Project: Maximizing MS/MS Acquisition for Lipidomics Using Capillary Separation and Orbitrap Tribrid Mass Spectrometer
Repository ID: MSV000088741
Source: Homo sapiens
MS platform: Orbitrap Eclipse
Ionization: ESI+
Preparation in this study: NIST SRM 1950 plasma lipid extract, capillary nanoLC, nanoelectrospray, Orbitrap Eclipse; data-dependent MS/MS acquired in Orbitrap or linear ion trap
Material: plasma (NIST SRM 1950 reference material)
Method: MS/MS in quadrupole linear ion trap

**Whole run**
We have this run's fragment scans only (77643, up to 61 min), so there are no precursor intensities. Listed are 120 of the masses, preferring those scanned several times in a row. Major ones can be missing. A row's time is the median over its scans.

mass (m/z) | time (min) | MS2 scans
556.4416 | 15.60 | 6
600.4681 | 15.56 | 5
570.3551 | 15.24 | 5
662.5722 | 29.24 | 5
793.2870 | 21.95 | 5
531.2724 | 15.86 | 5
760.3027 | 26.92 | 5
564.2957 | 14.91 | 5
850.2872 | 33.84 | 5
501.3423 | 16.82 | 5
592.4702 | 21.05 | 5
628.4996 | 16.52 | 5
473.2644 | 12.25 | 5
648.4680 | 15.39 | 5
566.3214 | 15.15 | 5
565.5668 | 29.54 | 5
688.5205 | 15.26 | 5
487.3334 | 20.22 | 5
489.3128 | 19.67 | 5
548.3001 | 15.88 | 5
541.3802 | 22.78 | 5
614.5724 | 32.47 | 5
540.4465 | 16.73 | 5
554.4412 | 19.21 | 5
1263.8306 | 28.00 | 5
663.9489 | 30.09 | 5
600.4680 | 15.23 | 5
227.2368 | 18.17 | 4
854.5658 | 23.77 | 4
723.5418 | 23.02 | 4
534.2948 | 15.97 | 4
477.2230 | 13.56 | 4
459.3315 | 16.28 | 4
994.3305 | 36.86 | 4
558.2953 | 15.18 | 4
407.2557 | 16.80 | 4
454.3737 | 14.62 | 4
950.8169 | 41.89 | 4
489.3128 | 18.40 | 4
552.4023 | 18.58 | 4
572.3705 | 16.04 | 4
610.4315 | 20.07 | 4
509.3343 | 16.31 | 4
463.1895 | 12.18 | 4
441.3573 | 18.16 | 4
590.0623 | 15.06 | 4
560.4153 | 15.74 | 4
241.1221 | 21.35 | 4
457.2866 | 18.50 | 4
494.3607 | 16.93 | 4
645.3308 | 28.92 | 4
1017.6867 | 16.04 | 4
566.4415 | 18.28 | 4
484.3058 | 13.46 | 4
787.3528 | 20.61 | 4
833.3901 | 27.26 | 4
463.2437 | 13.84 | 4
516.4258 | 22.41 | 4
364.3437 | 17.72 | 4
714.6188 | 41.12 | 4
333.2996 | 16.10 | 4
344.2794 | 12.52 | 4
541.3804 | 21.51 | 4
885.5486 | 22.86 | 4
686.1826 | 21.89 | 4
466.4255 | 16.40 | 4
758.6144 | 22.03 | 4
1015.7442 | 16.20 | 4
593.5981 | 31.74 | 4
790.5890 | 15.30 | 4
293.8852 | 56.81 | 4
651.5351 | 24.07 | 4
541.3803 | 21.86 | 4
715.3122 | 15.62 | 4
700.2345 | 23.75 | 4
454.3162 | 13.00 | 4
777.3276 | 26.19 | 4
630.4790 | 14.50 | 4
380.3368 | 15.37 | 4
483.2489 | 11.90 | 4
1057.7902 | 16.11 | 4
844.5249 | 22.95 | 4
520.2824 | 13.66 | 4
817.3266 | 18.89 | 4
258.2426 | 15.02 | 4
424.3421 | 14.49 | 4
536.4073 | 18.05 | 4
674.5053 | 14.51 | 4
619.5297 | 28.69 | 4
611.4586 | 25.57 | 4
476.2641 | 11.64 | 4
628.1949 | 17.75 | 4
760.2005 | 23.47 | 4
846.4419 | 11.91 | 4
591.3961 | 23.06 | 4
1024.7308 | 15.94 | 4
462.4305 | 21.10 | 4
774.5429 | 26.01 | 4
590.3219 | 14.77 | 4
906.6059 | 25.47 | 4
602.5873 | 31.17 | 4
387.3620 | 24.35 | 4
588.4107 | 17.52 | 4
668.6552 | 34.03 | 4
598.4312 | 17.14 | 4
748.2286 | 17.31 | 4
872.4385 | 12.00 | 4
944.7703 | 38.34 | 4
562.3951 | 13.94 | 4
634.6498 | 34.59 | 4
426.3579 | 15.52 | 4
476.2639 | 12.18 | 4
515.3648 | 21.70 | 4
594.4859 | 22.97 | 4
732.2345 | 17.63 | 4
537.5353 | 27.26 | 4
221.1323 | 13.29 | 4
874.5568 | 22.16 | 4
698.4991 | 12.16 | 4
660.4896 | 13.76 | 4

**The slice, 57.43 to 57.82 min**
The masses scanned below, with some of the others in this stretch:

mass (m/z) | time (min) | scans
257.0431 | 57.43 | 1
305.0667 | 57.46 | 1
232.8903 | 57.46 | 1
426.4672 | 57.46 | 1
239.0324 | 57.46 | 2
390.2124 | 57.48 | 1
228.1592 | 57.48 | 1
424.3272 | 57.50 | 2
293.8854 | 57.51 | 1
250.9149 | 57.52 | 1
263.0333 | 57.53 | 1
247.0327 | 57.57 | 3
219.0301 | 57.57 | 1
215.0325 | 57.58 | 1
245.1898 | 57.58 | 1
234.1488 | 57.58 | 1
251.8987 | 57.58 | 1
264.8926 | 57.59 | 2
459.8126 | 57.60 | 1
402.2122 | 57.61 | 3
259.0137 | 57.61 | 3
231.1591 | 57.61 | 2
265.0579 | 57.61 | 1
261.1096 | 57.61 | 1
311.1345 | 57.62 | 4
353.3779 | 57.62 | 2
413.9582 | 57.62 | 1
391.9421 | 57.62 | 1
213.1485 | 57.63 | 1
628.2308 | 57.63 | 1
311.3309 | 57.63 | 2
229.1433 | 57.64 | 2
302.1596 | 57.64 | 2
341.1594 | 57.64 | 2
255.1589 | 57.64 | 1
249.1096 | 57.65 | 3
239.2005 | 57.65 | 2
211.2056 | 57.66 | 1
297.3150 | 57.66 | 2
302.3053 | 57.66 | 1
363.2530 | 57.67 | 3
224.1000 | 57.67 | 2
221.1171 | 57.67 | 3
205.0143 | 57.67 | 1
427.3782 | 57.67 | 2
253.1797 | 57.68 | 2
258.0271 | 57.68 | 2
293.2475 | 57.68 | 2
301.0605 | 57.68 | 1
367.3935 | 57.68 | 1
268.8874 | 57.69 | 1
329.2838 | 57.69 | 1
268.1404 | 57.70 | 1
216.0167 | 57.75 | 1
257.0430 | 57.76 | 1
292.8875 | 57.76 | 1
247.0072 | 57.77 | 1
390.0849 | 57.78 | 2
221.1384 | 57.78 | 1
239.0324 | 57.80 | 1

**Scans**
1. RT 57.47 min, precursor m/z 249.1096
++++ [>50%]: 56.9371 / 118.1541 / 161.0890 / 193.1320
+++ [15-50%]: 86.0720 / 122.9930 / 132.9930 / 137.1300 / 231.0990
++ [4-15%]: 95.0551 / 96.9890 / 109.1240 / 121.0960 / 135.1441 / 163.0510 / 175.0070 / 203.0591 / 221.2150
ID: Tentative composition C12H18NaO4+. This ion alone may not settle the call. Some main peaks are unassigned, so the spectrum may be mixed.

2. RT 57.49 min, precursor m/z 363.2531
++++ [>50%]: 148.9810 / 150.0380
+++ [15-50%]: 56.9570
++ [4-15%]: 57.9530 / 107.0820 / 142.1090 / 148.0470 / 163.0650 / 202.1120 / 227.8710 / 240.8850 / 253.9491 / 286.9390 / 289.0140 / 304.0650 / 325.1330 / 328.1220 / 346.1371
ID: Composition C22H35O4+; not identified further. This scan alone may not settle the call. Some main peaks are unassigned, so the spectrum may be mixed.

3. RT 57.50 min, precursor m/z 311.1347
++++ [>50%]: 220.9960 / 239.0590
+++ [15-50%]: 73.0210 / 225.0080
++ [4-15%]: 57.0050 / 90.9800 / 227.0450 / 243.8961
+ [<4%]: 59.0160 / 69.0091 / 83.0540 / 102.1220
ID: Likely siloxane background ion. This scan alone may not settle the call. Estimated probability 0.93.

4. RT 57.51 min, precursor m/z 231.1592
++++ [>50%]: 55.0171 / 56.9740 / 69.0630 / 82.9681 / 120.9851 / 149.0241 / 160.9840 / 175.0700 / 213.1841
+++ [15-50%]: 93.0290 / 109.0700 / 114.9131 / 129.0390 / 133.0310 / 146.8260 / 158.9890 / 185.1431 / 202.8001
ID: Tentative composition C12H23O4+.

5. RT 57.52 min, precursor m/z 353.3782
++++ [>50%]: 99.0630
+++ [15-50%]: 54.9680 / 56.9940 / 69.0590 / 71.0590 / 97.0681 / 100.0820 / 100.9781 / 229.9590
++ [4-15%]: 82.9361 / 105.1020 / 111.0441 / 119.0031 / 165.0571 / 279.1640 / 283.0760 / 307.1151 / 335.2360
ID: Unknown.

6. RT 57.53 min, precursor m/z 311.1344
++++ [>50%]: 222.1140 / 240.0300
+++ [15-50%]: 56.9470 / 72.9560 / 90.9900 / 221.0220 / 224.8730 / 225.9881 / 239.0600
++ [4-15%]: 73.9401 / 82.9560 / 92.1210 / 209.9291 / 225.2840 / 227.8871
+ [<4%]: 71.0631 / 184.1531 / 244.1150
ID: Likely siloxane background ion. This scan alone may not settle the call. Estimated probability 0.93.

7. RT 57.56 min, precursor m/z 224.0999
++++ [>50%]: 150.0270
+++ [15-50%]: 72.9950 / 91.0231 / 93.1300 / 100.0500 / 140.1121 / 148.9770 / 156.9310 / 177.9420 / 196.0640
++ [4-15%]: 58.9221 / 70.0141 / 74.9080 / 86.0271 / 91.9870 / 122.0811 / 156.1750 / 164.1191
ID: Unknown.

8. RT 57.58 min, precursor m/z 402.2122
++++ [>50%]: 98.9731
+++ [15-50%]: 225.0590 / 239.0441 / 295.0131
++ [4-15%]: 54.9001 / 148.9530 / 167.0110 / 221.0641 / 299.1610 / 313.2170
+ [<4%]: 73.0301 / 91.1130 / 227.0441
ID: Likely siloxane background ion. This scan alone may not settle the call. Estimated probability 0.93.

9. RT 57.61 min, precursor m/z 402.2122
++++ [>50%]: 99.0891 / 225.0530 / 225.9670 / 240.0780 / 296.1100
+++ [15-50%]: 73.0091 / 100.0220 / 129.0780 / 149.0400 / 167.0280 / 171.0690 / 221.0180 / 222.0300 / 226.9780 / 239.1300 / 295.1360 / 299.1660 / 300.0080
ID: Likely siloxane background ion. This scan alone may not settle the call. Estimated probability 0.93.

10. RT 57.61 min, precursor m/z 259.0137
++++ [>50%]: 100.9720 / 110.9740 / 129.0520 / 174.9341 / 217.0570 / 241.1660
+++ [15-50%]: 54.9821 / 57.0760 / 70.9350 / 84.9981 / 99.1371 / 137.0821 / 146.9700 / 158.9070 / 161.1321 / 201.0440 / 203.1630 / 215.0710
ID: No annotation.

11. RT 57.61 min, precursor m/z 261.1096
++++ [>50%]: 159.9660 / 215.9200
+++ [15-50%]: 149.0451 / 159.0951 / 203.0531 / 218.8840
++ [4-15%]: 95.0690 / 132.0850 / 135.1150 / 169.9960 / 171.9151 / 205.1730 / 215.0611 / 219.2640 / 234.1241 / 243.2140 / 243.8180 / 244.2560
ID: Tentative composition C13H18NaO4+. This ion alone may not settle the call. Some main peaks are unassigned, so the spectrum may be mixed.

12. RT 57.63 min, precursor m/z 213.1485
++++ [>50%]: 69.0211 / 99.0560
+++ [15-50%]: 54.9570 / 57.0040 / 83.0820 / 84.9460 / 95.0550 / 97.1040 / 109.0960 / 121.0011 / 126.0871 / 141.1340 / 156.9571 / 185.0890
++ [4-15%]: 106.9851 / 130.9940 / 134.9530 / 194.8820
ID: Tentative composition C12H21O3+. This spectrum alone may not be enough to confirm it. Some main peaks are unassigned, so the spectrum may be mixed.

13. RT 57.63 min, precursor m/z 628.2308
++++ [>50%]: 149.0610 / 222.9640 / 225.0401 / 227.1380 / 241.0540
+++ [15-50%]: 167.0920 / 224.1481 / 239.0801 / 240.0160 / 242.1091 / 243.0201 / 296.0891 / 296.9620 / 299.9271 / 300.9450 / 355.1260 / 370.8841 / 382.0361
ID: No annotation.

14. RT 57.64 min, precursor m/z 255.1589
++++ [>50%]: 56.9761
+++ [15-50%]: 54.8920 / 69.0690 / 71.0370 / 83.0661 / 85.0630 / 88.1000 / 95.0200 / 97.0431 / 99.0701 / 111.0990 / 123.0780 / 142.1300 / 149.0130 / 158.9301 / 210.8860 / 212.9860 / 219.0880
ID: Not annotated.

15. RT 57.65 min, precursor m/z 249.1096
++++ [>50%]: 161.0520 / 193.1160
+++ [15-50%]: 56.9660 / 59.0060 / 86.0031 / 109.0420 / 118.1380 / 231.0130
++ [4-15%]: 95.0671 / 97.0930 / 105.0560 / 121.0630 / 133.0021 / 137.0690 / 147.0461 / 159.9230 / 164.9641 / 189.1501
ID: Tentative composition C12H18NaO4+. This ion alone may not settle the call. Some main peaks are unassigned, so the spectrum may be mixed.

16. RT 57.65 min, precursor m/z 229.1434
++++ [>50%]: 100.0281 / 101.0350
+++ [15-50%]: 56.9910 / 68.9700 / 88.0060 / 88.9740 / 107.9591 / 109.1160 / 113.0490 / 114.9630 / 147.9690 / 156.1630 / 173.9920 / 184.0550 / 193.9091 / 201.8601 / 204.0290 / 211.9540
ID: Tentative composition C12H21O4+. This ion alone may not settle the call. Some main peaks are unassigned, so the spectrum may be mixed.

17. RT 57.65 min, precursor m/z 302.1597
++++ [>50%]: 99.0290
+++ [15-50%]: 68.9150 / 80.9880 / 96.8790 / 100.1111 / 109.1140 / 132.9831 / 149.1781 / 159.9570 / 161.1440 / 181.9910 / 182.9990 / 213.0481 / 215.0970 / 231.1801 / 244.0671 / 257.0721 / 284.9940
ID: Composition C14H24NO6+; not identified further. This scan alone may not settle the call. Some main peaks are unassigned, so the spectrum may be mixed.

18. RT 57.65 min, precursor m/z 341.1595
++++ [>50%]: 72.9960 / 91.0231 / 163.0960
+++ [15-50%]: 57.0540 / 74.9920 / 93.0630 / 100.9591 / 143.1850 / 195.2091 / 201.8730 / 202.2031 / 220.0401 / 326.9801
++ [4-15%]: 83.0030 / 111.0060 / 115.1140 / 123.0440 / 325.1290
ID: No annotation.

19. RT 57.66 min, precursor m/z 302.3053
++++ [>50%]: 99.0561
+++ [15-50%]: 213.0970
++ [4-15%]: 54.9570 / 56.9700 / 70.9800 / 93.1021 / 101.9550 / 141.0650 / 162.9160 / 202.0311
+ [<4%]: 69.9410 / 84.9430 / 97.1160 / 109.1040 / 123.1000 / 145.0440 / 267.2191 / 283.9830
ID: Tentative composition C18H40NO2+. Some main peaks are unassigned, so the spectrum may be mixed.

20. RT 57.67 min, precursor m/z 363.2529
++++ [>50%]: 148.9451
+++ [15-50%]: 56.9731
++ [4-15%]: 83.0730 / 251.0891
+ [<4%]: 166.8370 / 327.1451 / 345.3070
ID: Tentative composition C22H35O4+. Some main peaks are unassigned, so the spectrum may be mixed.

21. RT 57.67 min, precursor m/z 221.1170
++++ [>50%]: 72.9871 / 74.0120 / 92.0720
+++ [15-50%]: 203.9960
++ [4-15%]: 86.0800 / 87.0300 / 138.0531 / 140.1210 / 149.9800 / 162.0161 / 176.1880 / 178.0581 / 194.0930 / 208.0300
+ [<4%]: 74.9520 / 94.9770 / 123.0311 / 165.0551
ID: Tentative composition C13H17O3+. This ion alone may not settle the call. Some main peaks are unassigned, so the spectrum may be mixed.

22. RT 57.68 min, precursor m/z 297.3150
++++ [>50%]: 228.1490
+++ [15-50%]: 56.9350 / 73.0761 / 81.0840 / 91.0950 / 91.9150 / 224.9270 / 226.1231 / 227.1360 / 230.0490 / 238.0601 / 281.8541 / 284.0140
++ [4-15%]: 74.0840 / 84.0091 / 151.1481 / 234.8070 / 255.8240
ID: Not annotated.

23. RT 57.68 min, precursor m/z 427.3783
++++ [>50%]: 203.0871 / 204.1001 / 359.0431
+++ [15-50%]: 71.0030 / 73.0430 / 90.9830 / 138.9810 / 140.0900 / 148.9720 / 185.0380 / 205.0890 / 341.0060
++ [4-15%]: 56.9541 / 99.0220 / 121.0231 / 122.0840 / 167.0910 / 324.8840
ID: Composition C26H51O4+; not identified further. This scan alone may not settle the call. Some main peaks are unassigned, so the spectrum may be mixed.

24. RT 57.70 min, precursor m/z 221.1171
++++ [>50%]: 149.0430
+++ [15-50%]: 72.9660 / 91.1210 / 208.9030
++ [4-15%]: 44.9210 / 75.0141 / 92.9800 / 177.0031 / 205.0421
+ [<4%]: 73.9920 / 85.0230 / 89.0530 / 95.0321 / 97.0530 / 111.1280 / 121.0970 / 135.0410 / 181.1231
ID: Composition C13H17O3+; not identified further. This ion alone may not settle the call. Some main peaks are unassigned, so the spectrum may be mixed.

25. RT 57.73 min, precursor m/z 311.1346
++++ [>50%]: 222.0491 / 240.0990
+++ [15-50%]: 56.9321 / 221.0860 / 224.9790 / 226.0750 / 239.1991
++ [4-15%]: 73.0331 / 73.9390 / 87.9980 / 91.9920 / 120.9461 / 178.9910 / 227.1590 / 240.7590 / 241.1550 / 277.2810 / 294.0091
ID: Likely siloxane background ion. This scan alone may not settle the call. Estimated probability 0.93.

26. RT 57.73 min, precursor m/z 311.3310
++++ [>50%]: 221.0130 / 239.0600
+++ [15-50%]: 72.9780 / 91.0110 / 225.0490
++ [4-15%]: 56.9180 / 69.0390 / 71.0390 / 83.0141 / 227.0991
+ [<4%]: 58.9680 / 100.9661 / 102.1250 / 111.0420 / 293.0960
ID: Likely siloxane background ion. This scan alone may not settle the call. Estimated probability 0.93.

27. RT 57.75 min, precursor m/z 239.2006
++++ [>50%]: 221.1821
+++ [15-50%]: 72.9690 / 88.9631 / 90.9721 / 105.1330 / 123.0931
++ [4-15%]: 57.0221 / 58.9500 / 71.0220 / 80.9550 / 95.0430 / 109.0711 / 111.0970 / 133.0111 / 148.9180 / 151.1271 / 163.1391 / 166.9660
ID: Tentative composition C15H27O2+. Some main peaks are unassigned, so the spectrum may be mixed.

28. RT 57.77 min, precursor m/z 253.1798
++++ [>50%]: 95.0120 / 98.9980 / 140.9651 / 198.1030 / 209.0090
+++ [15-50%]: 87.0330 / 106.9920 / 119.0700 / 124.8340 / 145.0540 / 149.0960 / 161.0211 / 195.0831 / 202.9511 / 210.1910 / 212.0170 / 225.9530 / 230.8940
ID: Tentative composition C15H25O3+. Some main peaks are unassigned, so the spectrum may be mixed.

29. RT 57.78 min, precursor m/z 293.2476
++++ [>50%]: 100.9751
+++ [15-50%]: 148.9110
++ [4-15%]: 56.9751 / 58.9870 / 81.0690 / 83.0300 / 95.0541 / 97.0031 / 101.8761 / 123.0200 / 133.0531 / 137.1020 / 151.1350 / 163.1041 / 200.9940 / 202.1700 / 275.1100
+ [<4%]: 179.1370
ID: Tentative composition C19H33O2+. Some main peaks are unassigned, so the spectrum may be mixed.

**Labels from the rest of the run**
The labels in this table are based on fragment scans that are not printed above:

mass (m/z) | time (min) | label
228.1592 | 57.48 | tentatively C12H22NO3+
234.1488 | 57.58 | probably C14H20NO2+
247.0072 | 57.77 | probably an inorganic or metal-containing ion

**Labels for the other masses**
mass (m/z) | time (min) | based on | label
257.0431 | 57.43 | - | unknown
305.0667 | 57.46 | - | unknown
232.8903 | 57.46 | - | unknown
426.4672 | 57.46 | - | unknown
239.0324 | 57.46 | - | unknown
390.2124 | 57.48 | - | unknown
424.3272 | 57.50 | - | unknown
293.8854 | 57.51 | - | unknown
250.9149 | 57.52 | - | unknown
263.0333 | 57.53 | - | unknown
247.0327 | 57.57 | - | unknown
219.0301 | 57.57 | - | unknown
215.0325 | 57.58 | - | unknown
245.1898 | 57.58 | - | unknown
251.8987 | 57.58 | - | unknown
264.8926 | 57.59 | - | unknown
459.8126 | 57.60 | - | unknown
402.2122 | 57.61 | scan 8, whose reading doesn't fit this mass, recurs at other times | unknown (perhaps background, or a peak's tail)
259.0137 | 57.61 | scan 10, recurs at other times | unknown (perhaps background, or a peak's tail)
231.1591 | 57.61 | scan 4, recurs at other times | tentatively C12H23O4+ (perhaps background, or a peak's tail)
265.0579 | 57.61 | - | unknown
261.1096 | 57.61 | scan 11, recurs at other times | tentatively C13H18NaO4+ (the spectrum may be mixed) (perhaps background, or a peak's tail)
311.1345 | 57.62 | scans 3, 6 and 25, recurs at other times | probably a siloxane background ion (perhaps background, or a peak's tail)
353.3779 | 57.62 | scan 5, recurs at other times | unknown (perhaps background, or a peak's tail)
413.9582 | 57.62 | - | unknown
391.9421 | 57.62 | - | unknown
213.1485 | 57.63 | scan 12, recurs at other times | tentatively C12H21O3+ (the spectrum may be mixed) (perhaps background, or a peak's tail)
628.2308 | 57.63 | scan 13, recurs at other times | unknown (perhaps background, or a peak's tail)
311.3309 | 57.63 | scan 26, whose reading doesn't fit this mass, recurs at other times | unknown (perhaps background, or a peak's tail)
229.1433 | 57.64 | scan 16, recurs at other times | tentatively C12H21O4+ (the spectrum may be mixed) (perhaps background, or a peak's tail)
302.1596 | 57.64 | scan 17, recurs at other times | probably C14H24NO6+ (the spectrum may be mixed) (perhaps background, or a peak's tail)
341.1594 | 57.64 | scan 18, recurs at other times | unknown (perhaps background, or a peak's tail)
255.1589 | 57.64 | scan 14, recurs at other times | unknown (perhaps background, or a peak's tail)
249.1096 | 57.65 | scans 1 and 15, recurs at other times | tentatively C12H18NaO4+ (the spectrum may be mixed) (perhaps background, or a peak's tail)
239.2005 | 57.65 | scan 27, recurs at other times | tentatively C15H27O2+ (the spectrum may be mixed) (perhaps background, or a peak's tail)
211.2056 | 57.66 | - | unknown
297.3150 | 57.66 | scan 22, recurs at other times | unknown (perhaps background, or a peak's tail)
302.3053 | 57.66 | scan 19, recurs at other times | tentatively C18H40NO2+ (the spectrum may be mixed) (perhaps background, or a peak's tail)
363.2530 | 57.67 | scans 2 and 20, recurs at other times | probably C22H35O4+ (the spectrum may be mixed) (perhaps background, or a peak's tail)
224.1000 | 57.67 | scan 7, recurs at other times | unknown (perhaps background, or a peak's tail)
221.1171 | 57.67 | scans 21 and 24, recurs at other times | tentatively C13H17O3+ (the spectrum may be mixed) (perhaps background, or a peak's tail)
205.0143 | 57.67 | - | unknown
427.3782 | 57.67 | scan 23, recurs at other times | probably C26H51O4+ (the spectrum may be mixed) (perhaps background, or a peak's tail)
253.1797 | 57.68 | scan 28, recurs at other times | tentatively C15H25O3+ (the spectrum may be mixed) (perhaps background, or a peak's tail)
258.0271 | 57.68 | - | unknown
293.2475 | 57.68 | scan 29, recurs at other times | tentatively C19H33O2+ (the spectrum may be mixed) (perhaps background, or a peak's tail)
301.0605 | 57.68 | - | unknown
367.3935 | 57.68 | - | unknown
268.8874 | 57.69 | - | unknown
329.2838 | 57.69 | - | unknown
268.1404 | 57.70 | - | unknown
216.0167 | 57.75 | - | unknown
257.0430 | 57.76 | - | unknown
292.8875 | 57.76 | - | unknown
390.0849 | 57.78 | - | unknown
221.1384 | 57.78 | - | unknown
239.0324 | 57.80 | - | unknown